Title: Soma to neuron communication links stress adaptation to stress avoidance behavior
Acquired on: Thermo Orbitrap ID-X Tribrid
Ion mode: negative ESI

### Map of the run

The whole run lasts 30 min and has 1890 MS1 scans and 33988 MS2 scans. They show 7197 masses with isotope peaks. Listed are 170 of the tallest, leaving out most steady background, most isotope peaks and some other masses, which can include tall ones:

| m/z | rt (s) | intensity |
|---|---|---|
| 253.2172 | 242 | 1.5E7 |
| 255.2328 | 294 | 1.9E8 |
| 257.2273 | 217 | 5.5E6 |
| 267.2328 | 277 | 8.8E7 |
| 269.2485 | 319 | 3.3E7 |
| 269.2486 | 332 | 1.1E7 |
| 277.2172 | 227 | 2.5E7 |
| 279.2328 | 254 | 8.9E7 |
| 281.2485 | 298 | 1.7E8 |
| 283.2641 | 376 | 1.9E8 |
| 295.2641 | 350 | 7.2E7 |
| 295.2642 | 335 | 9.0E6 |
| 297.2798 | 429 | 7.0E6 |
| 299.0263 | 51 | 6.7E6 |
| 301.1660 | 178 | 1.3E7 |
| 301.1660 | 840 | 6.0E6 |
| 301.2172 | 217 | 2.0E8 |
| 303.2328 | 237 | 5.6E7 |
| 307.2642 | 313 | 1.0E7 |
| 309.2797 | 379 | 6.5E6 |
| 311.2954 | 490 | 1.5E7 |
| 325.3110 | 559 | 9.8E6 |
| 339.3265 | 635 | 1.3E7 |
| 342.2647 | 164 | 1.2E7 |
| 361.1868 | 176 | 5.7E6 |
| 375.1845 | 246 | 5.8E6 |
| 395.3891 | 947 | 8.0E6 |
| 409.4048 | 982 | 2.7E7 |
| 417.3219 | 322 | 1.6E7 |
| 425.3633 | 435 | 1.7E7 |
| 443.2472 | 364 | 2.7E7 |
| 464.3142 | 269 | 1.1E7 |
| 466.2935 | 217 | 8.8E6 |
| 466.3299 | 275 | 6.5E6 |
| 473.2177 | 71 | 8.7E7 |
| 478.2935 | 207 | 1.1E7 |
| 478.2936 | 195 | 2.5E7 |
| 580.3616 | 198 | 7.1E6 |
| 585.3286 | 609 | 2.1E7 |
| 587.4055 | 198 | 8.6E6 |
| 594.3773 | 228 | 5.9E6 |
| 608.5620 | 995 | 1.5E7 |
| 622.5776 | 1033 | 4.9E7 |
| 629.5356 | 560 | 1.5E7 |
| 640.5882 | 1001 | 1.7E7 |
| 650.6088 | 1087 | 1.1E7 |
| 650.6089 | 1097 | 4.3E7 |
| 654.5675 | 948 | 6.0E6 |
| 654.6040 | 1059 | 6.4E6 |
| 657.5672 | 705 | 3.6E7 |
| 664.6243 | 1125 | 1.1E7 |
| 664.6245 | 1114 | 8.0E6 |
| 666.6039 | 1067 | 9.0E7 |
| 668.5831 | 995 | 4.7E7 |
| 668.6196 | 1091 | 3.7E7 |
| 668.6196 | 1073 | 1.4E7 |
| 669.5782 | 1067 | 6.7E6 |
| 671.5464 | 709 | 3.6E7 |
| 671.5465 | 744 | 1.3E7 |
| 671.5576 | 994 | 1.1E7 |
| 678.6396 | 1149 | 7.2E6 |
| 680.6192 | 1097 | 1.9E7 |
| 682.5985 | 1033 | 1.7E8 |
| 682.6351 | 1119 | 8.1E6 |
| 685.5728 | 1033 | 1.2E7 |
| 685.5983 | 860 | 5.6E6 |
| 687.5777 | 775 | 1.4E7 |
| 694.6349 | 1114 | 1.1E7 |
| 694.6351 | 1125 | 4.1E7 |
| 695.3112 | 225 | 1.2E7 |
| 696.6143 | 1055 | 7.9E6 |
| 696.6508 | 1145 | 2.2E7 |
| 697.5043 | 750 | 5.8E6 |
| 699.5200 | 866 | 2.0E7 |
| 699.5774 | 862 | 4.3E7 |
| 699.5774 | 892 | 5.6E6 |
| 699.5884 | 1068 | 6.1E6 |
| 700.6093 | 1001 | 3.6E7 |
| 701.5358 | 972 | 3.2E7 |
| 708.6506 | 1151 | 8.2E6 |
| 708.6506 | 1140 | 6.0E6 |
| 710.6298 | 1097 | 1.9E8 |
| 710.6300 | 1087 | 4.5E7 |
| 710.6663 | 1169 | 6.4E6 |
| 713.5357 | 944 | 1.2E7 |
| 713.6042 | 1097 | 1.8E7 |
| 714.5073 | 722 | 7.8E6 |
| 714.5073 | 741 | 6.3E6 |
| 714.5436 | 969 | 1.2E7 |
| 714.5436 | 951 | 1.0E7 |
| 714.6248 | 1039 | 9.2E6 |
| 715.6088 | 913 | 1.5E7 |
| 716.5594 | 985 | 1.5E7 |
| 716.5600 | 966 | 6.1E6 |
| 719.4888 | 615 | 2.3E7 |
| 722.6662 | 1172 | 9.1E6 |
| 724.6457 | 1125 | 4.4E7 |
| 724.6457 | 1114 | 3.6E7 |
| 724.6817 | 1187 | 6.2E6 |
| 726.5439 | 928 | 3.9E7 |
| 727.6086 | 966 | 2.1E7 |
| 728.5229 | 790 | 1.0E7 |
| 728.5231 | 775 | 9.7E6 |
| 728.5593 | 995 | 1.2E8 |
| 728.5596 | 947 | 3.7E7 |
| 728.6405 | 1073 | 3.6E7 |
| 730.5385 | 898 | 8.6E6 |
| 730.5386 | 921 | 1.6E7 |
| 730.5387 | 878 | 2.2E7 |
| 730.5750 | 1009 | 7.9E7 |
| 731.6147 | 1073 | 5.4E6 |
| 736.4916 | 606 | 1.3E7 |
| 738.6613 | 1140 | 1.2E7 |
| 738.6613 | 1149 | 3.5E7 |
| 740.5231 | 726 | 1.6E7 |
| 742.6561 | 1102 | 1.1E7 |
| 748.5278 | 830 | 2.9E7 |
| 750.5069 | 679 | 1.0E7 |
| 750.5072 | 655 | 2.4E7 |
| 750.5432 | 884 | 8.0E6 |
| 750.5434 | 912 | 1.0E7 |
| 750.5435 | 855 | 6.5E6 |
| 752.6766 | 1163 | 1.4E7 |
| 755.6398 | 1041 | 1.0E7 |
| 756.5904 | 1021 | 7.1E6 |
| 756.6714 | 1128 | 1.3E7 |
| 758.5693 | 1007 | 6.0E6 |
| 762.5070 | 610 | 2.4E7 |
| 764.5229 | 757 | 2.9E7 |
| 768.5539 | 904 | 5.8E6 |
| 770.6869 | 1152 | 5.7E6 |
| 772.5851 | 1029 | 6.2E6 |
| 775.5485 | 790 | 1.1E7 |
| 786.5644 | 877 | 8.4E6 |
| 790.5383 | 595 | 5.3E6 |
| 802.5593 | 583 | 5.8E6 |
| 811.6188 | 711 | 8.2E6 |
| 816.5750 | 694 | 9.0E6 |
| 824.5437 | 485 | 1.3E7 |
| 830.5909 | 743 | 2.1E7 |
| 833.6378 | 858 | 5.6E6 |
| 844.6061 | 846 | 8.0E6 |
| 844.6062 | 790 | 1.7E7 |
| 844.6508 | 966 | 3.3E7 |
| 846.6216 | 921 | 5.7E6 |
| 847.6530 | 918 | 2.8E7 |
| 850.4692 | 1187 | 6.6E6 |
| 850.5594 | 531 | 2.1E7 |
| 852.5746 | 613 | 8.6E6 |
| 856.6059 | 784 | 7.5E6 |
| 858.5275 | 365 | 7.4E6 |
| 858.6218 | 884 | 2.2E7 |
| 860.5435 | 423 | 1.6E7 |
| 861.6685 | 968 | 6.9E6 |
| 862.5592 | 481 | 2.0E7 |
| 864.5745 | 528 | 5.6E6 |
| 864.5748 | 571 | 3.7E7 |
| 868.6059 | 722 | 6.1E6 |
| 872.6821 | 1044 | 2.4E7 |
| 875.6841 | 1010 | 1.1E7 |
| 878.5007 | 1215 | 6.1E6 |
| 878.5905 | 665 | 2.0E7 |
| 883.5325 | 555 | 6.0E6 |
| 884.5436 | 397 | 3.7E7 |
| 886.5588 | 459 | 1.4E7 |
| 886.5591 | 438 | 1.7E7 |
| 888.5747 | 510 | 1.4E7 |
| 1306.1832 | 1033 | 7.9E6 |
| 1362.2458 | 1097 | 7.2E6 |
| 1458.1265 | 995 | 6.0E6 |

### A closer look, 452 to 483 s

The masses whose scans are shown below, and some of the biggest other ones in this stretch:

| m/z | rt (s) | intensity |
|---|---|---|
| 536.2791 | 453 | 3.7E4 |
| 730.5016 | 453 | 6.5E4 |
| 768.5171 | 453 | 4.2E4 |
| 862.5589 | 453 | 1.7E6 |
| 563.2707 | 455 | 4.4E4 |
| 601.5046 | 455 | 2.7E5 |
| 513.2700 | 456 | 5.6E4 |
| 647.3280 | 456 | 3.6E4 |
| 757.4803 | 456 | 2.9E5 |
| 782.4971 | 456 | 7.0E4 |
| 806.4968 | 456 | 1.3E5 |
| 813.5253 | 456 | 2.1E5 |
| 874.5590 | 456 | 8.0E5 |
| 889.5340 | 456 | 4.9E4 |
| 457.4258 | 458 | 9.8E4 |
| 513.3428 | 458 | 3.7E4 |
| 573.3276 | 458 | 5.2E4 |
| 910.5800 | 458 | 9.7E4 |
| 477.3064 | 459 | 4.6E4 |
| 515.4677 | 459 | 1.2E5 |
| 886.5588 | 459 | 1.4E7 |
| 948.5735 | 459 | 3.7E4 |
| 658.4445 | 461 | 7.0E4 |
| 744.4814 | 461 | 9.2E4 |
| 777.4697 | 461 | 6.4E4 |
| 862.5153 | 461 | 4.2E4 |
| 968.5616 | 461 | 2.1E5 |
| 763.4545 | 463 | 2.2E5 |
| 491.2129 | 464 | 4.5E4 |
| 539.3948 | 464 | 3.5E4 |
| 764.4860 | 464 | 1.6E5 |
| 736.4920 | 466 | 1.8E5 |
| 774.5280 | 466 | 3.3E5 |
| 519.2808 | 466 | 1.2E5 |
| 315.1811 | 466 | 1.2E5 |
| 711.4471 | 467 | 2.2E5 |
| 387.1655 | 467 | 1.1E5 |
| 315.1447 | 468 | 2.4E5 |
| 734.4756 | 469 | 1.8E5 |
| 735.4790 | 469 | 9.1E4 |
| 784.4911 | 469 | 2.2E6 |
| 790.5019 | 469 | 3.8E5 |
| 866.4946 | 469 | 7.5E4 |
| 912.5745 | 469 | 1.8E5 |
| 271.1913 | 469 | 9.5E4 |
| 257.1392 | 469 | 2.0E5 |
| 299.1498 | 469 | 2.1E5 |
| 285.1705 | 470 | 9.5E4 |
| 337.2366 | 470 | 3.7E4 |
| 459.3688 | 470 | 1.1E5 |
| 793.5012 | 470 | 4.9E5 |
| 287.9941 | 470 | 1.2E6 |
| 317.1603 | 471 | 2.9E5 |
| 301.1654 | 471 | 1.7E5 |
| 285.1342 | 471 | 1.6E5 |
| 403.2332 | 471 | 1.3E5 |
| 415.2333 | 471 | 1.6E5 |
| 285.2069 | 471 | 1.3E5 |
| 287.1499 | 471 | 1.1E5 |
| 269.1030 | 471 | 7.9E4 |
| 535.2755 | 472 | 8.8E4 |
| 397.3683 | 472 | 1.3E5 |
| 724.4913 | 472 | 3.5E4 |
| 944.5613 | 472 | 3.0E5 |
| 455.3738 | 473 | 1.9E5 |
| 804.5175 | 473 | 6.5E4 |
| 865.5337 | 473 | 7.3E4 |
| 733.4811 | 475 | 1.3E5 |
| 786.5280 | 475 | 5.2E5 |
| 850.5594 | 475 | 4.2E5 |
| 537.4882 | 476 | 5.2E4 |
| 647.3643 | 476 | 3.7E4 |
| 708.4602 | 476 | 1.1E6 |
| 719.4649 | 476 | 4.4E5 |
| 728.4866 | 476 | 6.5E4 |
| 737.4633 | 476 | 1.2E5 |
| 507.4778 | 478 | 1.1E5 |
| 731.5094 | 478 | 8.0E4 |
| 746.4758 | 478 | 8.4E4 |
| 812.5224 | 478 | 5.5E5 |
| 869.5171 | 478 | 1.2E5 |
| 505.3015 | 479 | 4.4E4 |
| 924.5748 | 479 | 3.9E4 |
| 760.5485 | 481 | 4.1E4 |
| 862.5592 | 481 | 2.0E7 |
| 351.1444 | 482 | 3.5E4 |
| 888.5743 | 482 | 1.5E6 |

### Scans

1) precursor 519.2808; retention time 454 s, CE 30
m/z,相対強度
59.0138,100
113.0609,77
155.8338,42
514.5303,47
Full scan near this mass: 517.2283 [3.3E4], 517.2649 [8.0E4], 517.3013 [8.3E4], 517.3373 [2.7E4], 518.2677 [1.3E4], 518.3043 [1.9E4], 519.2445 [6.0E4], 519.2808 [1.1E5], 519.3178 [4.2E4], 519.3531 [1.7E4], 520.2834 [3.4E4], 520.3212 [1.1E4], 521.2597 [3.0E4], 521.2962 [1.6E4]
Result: Ion formula probably C25H43O11-. Another ion of the same compound would help confirm this. (p = 0.79) The spectrum may be mixed.
Annotated peaks:
- 59.0138 C2H3O2-
- 113.0609 C6H9O2-

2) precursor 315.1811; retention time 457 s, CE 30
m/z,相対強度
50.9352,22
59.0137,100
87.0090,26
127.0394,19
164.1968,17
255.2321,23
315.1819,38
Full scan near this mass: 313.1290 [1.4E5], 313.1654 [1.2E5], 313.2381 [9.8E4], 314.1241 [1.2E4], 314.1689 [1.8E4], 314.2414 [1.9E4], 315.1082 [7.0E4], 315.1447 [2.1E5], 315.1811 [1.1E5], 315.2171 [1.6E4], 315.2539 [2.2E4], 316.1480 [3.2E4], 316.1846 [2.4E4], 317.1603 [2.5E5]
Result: Ion formula probably C16H27O6-. (p = 0.66) The spectrum may be mixed.
Annotated peaks:
- 59.0137 C2H3O2-
- 87.0090 C3H3O3-
- 127.0394 C6H7O3-
- 315.1819 precursor

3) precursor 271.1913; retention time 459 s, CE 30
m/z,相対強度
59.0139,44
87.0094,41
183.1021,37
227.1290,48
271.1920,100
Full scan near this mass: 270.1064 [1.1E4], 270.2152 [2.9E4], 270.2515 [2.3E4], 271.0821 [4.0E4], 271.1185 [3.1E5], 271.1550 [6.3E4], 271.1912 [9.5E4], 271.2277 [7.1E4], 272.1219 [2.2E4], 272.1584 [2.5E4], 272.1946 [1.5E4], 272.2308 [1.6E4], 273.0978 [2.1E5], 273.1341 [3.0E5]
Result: Ion formula C15H27O4-; adduct and structure open. (p = 0.99).
Annotated peaks:
- 59.0139 C2H3O2-
- 87.0094 C3H3O3-
- 183.1021 C10H15O3-
- 227.1290 C12H19O4-
- 271.1920 precursor

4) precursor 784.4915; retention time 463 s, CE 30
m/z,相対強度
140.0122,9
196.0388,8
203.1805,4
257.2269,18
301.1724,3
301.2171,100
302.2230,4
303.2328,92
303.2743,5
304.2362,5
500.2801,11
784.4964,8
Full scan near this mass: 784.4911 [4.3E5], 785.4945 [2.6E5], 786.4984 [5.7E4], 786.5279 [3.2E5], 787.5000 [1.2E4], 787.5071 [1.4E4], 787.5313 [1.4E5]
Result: Level 3: PE 20:4_20:5 | C45H72NO8P | [M-H]-.
Annotated peaks:
- 140.0122 C2H7NO4P-
- 196.0388 C5H11NO5P-
- 257.2269 C19H29-
- 301.2171 C20H29O2-
- 303.2328 C20H31O2-
- 784.4964 precursor

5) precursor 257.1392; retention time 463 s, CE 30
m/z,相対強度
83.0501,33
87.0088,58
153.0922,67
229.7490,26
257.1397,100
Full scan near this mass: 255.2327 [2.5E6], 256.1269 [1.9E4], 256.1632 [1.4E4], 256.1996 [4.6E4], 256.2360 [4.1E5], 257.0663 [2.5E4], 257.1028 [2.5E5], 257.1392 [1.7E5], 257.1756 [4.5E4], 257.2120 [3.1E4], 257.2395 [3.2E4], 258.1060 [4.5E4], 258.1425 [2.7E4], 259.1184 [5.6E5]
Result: Ion formula C13H21O5-; adduct and structure open. (p = 0.99).
Annotated peaks:
- 83.0501 C5H7O-
- 87.0088 C3H3O3-
- 153.0922 C9H13O2-
- 257.1397 precursor

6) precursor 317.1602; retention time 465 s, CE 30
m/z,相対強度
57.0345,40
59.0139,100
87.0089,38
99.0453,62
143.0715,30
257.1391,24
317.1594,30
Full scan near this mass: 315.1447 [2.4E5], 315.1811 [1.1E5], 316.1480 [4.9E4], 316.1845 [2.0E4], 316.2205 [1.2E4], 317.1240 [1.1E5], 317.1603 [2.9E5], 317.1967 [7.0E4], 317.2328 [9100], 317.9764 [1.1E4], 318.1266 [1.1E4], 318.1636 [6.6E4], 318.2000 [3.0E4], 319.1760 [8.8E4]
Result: Ion formula C15H25O7-; adduct and structure open. (p = 0.92).
Annotated peaks:
- 57.0345 C3H5O-
- 59.0139 C2H3O2-
- 87.0089 C3H3O3-
- 99.0453 C5H7O2-
- 143.0715 C7H11O3-
- 257.1391 C13H21O5-
- 317.1594 precursor

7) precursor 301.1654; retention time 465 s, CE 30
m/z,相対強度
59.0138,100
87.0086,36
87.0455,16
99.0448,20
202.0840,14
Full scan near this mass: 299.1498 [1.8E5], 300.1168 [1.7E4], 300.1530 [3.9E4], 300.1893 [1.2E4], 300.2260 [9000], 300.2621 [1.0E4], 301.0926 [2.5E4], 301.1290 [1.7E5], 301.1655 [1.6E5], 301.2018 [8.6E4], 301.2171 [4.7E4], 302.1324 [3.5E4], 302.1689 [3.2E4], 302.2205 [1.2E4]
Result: Ion formula C15H25O6-; adduct and structure open. (p = 0.99).
Annotated peaks:
- 59.0138 C2H3O2-
- 87.0086 C3H3O3-
- 87.0455 C4H7O2-
- 99.0448 C5H7O2-

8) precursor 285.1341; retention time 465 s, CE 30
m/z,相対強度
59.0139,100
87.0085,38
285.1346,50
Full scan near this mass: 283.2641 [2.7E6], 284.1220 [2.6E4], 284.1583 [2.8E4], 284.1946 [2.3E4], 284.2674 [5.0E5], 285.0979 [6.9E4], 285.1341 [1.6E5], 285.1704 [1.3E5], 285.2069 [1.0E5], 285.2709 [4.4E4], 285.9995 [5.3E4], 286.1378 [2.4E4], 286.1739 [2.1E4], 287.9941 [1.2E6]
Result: Ion formula C14H21O6-; adduct and structure open. (p = 0.98).
Annotated peaks:
- 59.0139 C2H3O2-
- 87.0085 C3H3O3-
- 285.1346 precursor

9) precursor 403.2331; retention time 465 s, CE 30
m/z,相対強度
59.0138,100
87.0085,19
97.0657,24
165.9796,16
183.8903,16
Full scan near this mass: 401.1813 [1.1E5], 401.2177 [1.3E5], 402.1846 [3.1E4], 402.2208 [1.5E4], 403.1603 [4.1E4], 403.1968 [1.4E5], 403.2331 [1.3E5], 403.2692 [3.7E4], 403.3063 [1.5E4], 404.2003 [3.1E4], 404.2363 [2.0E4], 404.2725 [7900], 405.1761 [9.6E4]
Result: Ion formula C20H35O8-; adduct and structure open. (p = 0.96).
Annotated peaks:
- 59.0138 C2H3O2-
- 87.0085 C3H3O3-
- 97.0657 C6H9O-

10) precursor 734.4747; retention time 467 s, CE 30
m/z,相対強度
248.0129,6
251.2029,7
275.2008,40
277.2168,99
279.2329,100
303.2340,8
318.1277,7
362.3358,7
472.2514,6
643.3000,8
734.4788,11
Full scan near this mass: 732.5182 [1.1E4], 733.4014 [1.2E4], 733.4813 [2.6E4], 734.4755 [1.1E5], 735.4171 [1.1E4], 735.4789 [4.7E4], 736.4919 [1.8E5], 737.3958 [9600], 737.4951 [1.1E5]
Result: C41H69NO8P-; most likely C41H70NO8P as [M-H]-. No structure assigned. (p = 0.98). Likely class: Glycerophospholipids.
Annotated peaks:
- 275.2008 C18H27O2-
- 277.2168 C18H29O2-
- 279.2329 C18H31O2-
- 318.1277 C24H16N-
- 734.4788 precursor

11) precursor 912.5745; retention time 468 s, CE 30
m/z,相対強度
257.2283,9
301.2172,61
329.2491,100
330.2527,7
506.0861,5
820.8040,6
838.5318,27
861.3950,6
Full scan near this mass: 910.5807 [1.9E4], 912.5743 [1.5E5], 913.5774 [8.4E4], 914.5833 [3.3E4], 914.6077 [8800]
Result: Ion formula C52H83NO10P-; adduct and structure open. (p = 0.94). Likely class: Glycerophospholipids.
Annotated peaks:
- 257.2283 C19H29-
- 301.2172 C20H29O2-
- 329.2491 C22H33O2-

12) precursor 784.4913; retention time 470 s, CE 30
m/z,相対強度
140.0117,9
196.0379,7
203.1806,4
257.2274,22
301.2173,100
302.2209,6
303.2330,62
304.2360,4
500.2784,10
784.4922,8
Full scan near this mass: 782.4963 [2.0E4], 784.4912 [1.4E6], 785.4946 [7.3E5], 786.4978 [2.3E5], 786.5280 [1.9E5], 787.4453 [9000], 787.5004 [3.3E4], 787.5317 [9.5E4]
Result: phosphatidylethanolamine; PE 20:4_20:5; C45H72NO8P; [M-H]-. Double-bond positions are not determined.
Annotated peaks:
- 140.0117 C2H7NO4P-
- 196.0379 C5H11NO5P-
- 257.2274 C19H29-
- 301.2173 C20H29O2-
- 303.2330 C20H31O2-
- 500.2784 C25H43NO7P-
- 784.4922 precursor

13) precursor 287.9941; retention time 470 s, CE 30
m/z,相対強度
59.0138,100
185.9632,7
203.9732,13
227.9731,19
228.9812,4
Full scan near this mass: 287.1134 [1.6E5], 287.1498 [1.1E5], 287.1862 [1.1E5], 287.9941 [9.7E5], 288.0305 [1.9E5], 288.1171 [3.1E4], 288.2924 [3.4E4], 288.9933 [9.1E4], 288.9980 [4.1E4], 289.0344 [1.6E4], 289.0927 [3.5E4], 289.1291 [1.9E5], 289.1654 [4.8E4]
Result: Candidate ion formulas, none certain: C8H8N3O5P2- 0.64; C6H11NO8PS- 0.23. Top candidate: [M-H]- of C8H9N3O5P2. If C8H8N3O5P2-: assigned product ions: 227.9731 C6H4N3O3P2-, 203.9732 C4H4N3O3P2-, 59.0138 C2H3O2-. Mass differences fit C2H4O2 to 227.9731.

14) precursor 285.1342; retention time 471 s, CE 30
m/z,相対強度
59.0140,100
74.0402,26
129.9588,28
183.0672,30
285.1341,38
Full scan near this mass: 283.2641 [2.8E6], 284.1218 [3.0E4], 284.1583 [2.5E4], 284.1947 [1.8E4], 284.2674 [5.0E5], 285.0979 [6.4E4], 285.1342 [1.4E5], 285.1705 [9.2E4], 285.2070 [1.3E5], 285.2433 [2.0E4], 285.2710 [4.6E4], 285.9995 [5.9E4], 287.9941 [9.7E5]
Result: Ion formula probably C14H21O6-. (p = 0.81) The spectrum may be mixed.
Annotated peaks:
- 59.0140 C2H3O2-
- 183.0672 C9H11O4-
- 285.1341 precursor

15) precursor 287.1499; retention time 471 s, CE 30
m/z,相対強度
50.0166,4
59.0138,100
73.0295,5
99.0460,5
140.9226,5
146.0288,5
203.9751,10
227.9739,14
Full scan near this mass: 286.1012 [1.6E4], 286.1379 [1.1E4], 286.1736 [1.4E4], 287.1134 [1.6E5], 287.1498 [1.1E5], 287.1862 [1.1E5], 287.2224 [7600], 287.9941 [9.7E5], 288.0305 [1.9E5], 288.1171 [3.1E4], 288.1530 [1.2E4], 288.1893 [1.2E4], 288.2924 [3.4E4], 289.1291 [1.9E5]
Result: Ion formula probably C14H23O6-. (p = 0.57) The spectrum may be mixed.
Annotated peaks:
- 59.0138 C2H3O2-
- 73.0295 C3H5O2-
- 99.0460 C5H7O2-

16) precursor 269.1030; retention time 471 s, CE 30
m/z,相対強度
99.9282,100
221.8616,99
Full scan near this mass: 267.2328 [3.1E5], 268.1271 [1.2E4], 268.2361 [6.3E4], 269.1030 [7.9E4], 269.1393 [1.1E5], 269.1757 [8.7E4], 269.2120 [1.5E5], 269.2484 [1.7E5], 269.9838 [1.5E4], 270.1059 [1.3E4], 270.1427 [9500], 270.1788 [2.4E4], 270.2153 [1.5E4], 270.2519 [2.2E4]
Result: Ion formula probably C13H17O6-. A better scan would help confirm this. The spectrum may be mixed.

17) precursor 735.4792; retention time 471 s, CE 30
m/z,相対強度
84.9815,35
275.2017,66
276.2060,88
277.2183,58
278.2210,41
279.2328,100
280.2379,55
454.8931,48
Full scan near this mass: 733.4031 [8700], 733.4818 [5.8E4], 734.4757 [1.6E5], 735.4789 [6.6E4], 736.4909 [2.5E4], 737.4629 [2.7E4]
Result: Ion formula C41H69NO8P-; adduct and structure open. The selected precursor is its M+1 isotope peak.

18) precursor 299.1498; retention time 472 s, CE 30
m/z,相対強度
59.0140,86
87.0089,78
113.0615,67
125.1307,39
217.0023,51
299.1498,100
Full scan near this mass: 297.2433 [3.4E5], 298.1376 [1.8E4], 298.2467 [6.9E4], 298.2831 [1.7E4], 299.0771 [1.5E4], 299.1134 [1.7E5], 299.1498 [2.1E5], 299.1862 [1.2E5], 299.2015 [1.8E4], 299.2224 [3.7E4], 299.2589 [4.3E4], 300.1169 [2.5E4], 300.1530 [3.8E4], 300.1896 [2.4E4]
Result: Ion formula C15H23O6-; adduct and structure open. A better scan would help confirm this. (p = 0.91) The spectrum may be mixed.
Annotated peaks:
- 59.0140 C2H3O2-
- 87.0089 C3H3O3-
- 113.0615 C6H9O2-
- 299.1498 precursor

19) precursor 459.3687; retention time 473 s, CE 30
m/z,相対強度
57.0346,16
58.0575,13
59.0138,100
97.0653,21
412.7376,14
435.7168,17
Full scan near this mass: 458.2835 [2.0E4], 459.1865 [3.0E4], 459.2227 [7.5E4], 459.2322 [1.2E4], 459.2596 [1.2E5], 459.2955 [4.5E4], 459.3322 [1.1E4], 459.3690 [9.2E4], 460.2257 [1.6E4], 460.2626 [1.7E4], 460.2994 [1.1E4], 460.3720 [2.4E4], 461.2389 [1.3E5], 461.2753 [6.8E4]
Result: Ion formula probably C26H51O6-. (p = 0.65) The spectrum may be mixed.
Annotated peaks:
- 57.0346 C3H5O-
- 59.0138 C2H3O2-
- 97.0653 C6H9O-

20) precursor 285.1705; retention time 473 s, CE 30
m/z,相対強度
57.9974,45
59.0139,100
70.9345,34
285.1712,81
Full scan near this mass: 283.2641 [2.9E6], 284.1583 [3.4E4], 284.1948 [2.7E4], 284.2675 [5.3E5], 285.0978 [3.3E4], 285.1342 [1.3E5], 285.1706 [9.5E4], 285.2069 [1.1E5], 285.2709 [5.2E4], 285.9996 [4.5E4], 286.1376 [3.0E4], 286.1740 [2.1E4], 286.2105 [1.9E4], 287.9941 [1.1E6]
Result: Ion formula probably C15H25O5-. (p = 0.54) The spectrum may be mixed.
Annotated peaks:
- 59.0139 C2H3O2-
- 285.1712 precursor

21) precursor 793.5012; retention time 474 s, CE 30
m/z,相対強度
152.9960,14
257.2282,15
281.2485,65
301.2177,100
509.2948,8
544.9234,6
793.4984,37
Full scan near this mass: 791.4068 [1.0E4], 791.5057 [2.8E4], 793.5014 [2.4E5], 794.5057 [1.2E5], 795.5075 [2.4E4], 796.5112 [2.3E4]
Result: PG 18:1_20:5, C44H75O10P, [M-H]-; phosphatidylglycerol (or its isomer BMP) by its class-specific fragments. Chain lengths come from the fragments; sn-positions and double-bond positions are open.
Annotated peaks:
- 152.9960 C3H6O5P-
- 257.2282 C19H29-
- 281.2485 C18H33O2-
- 301.2177 C20H29O2-
- 793.4984 precursor

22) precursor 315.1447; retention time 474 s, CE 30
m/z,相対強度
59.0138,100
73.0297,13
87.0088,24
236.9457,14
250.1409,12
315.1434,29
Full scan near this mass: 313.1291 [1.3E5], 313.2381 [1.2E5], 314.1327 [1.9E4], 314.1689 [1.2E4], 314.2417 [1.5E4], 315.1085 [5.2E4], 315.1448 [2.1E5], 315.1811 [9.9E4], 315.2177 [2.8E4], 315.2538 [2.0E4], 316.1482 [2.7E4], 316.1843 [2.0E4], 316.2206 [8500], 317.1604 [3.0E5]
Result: Ion formula probably C15H23O7-. (p = 0.86).
Annotated peaks:
- 59.0138 C2H3O2-
- 73.0297 C3H5O2-
- 87.0088 C3H3O3-
- 315.1434 precursor

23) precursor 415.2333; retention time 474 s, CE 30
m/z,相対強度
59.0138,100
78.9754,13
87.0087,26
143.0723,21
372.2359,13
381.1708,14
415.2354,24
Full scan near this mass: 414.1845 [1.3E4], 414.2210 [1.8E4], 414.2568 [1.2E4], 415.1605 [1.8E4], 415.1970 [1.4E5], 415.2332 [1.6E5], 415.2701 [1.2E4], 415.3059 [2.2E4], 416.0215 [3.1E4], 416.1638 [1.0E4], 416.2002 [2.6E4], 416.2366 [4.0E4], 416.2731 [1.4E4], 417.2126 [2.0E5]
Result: Ion formula probably C21H35O8-. A better scan would help confirm this. (p = 0.88) The spectrum may be mixed.
Annotated peaks:
- 59.0138 C2H3O2-
- 87.0087 C3H3O3-
- 143.0723 C7H11O3-
- 415.2354 precursor

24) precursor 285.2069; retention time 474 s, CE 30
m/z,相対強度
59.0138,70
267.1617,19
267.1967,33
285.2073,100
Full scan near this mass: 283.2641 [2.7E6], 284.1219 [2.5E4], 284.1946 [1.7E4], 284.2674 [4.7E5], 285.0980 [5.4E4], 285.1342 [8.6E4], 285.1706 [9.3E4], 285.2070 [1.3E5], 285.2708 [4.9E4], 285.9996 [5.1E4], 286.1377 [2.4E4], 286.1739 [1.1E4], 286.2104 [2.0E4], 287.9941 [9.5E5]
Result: Ion formula C16H29O4-; adduct and structure open. (p = 0.99).
Annotated peaks:
- 59.0138 C2H3O2-
- 267.1967 C16H27O3-
- 285.2073 precursor

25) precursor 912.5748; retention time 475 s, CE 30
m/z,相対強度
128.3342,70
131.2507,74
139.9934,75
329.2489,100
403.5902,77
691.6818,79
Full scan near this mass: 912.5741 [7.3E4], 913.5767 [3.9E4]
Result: Ion formula probably C52H83NO10P-. Some main peaks are unassigned, so the spectrum may be mixed.

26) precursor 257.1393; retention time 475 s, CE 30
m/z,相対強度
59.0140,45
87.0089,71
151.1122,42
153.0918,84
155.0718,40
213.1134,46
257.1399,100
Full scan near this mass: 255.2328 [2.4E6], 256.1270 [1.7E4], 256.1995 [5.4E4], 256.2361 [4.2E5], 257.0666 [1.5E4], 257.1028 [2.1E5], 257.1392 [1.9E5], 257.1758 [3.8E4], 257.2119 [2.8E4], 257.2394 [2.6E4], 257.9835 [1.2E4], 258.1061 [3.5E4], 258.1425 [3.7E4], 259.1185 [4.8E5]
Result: Ion formula C13H21O5-; adduct and structure open. (p = 0.98).
Annotated peaks:
- 59.0140 C2H3O2-
- 87.0089 C3H3O3-
- 151.1122 C10H15O-
- 153.0918 C9H13O2-
- 155.0718 C8H11O3-
- 213.1134 C11H17O4-
- 257.1399 precursor

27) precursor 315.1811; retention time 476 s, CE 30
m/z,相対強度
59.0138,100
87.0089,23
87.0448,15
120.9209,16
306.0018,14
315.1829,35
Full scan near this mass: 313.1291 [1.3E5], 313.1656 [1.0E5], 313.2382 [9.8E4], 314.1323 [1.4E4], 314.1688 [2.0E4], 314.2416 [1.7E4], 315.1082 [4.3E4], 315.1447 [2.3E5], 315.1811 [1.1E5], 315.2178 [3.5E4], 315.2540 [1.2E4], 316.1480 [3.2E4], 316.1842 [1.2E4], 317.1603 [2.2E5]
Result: Ion formula C16H27O6-; adduct and structure open. (p = 0.99).
Annotated peaks:
- 59.0138 C2H3O2-
- 87.0089 C3H3O3-
- 87.0448 C4H7O2-
- 315.1829 precursor

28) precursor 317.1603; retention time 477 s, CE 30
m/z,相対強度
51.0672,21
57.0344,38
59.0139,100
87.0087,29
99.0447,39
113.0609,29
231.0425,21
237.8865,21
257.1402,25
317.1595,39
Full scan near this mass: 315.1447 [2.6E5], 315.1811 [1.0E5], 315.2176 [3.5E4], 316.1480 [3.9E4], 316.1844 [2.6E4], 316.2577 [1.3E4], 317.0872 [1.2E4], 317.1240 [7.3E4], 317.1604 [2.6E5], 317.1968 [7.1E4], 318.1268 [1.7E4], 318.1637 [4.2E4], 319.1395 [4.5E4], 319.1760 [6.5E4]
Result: Ion formula C15H25O7-; adduct and structure open. (p = 0.92).
Annotated peaks:
- 57.0344 C3H5O-
- 59.0139 C2H3O2-
- 87.0087 C3H3O3-
- 99.0447 C5H7O2-
- 113.0609 C6H9O2-
- 257.1402 C13H21O5-
- 317.1595 precursor

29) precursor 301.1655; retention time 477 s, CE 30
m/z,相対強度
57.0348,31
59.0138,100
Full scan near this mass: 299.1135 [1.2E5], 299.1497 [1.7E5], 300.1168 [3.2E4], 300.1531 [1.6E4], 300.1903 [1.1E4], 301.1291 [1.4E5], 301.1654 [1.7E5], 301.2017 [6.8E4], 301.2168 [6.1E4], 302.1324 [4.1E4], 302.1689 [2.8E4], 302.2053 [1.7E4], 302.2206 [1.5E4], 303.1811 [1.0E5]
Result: Ion formula C15H25O6-; adduct and structure open. (p = 0.99).
Annotated peaks:
- 57.0348 C3H5O-
- 59.0138 C2H3O2-

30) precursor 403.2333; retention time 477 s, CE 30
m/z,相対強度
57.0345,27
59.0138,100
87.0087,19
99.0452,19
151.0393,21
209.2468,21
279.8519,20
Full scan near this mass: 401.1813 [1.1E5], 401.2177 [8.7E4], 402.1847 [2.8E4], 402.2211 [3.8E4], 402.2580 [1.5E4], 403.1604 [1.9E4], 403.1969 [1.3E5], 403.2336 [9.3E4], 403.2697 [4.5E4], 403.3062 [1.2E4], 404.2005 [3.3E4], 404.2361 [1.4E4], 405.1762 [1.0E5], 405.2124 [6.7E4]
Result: Ion formula C20H35O8-; adduct and structure open. (p = 0.96).
Annotated peaks:
- 57.0345 C3H5O-
- 59.0138 C2H3O2-
- 87.0087 C3H3O3-
- 99.0452 C5H7O2-
- 151.0393 C8H7O3-

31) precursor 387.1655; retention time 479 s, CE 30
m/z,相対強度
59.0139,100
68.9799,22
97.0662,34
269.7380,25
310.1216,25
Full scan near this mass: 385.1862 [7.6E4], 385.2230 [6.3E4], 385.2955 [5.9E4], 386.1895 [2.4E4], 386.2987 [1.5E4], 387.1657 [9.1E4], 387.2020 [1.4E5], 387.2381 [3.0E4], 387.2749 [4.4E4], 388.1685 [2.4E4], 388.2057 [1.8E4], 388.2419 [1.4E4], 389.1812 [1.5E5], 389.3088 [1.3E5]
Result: Ion formula C18H27O9-; adduct and structure open. (p = 0.90).
Annotated peaks:
- 59.0139 C2H3O2-
- 97.0662 C6H9O-

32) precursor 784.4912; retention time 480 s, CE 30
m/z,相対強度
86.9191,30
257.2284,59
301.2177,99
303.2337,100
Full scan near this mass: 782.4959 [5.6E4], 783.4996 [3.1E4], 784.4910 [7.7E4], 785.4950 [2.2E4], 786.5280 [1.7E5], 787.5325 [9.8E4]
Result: A weak lead: PE 40:9, C45H72NO8P, [M-H]-. (p = 0.51).
Annotated peaks:
- 301.2177 C20H29O2-
- 303.2337 C20H31O2-

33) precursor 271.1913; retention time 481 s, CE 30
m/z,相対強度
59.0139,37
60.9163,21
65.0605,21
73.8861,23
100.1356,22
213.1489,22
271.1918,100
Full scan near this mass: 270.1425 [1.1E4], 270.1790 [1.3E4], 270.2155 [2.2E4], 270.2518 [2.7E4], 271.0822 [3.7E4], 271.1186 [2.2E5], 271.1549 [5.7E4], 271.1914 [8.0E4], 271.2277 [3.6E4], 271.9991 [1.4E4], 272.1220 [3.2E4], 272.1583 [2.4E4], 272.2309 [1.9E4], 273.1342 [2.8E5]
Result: Ion formula probably C15H27O4-. The spectrum may be mixed.

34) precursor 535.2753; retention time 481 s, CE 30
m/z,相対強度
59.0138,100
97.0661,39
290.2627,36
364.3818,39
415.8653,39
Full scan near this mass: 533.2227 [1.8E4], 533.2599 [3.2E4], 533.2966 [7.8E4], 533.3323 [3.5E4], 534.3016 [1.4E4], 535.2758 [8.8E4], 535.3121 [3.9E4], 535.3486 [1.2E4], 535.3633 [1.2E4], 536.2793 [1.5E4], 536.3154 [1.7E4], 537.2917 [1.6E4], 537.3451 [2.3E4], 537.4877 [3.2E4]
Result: Ion formula probably C25H43O12-. Another ion of the same compound would help confirm this. (p = 0.68).
Annotated peaks:
- 59.0138 C2H3O2-
- 97.0661 C6H9O-

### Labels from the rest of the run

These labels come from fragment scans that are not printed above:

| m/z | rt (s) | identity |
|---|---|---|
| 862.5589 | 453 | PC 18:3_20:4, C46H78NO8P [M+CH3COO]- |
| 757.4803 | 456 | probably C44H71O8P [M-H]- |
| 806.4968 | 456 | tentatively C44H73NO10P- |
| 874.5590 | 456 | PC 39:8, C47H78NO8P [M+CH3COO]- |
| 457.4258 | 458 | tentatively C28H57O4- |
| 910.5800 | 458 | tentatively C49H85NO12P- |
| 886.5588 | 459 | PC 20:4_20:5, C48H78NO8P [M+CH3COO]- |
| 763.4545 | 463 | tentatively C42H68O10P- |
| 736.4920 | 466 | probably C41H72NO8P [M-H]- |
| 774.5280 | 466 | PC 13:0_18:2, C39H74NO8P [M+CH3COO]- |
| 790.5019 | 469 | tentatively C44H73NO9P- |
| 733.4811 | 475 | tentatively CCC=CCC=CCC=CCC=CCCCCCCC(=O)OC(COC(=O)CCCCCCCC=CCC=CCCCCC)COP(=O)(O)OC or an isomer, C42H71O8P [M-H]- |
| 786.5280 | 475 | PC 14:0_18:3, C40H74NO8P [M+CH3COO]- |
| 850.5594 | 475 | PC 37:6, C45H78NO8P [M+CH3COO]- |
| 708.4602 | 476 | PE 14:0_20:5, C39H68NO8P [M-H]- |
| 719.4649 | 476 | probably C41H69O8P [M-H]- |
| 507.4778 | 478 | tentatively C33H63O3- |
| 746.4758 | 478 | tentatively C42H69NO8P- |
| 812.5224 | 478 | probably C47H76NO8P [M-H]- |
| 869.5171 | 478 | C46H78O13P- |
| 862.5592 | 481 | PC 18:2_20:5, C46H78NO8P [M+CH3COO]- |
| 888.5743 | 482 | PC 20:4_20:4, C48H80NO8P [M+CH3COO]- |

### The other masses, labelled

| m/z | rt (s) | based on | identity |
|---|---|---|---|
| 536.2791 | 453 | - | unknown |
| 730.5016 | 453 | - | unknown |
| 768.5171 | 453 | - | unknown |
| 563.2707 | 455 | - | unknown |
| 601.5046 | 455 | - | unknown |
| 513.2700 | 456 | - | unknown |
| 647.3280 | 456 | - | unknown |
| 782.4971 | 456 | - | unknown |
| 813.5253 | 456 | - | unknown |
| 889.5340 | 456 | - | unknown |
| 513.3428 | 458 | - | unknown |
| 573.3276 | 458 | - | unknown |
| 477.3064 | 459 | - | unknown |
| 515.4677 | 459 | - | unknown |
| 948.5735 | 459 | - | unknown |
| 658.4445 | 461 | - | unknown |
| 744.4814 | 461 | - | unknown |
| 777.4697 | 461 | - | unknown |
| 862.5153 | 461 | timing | probably [M+Cl]- of the molecule that gives 886.5588 (PC 20:4_20:5) |
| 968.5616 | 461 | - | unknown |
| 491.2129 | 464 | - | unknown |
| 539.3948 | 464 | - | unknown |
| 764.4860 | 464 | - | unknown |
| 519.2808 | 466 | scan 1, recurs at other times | tentatively C25H43O11- (the spectrum may be mixed) (perhaps background, or a peak's tail) |
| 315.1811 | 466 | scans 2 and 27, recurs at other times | tentatively C16H27O6- (the spectrum may be mixed) (perhaps background, or a peak's tail) |
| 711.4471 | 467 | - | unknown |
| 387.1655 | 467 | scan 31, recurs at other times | C18H27O9- (perhaps background, or a peak's tail) |
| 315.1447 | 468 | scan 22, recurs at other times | tentatively C15H23O7- (perhaps background, or a peak's tail) |
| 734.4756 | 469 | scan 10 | probably C41H70NO8P [M-H]- |
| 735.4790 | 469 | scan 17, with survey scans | probably an isotope peak of 734.4756 |
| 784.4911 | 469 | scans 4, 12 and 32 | PE 20:4_20:5, C45H72NO8P [M-H]- |
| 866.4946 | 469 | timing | probably [M-H+CH3COONa]- of the molecule that gives 784.4911 (PE 20:4_20:5) |
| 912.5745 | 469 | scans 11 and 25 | C52H83NO10P- |
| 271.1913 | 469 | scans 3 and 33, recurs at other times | C15H27O4- (perhaps background, or a peak's tail) |
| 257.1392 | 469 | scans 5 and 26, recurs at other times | C13H21O5- (perhaps background, or a peak's tail) |
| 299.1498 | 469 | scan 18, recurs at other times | probably C15H23O6- (the spectrum may be mixed) (perhaps background, or a peak's tail) |
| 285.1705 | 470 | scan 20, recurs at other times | tentatively C15H25O5- (the spectrum may be mixed) (perhaps background, or a peak's tail) |
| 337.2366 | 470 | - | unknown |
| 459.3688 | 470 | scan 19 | tentatively C26H51O6- (the spectrum may be mixed) |
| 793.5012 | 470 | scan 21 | PG 18:1_20:5 or its isomer BMP, C44H75O10P [M-H]- |
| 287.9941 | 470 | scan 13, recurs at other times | unknown (perhaps background, or a peak's tail) |
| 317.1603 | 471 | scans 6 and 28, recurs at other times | C15H25O7- (perhaps background, or a peak's tail) |
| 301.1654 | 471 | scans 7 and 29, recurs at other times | C15H25O6- (perhaps background, or a peak's tail) |
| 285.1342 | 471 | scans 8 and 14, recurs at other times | C14H21O6- (perhaps background, or a peak's tail) |
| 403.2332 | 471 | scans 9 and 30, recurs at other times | C20H35O8- (perhaps background, or a peak's tail) |
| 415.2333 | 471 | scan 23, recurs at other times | tentatively C21H35O8- (the spectrum may be mixed) (perhaps background, or a peak's tail) |
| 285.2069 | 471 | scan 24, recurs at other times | C16H29O4- (perhaps background, or a peak's tail) |
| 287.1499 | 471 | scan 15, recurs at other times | tentatively C14H23O6- (the spectrum may be mixed) (perhaps background, or a peak's tail) |
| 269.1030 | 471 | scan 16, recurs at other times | tentatively C13H17O6- (the spectrum may be mixed) (perhaps background, or a peak's tail) |
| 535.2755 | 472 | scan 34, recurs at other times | tentatively C25H43O12- (perhaps background, or a peak's tail) |
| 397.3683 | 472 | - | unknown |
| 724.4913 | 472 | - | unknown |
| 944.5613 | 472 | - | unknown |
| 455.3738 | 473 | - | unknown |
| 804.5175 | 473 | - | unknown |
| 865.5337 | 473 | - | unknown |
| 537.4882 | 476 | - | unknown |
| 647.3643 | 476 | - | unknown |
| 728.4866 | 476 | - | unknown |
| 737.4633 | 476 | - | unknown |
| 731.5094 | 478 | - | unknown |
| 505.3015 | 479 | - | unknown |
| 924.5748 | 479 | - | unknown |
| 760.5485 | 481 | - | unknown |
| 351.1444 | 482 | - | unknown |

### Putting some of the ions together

- At 459 s, 2 masses probably come from one molecule, PC 20:4_20:5 (C48H78NO8P): 886.5588 [M+CH3COO]- and 862.5153 [M+Cl]-.
- At 469 s, 2 masses probably come from one molecule, PE 20:4_20:5 (C45H72NO8P): 784.4911 [M-H]- and 866.4946 [M-H+CH3COONa]-.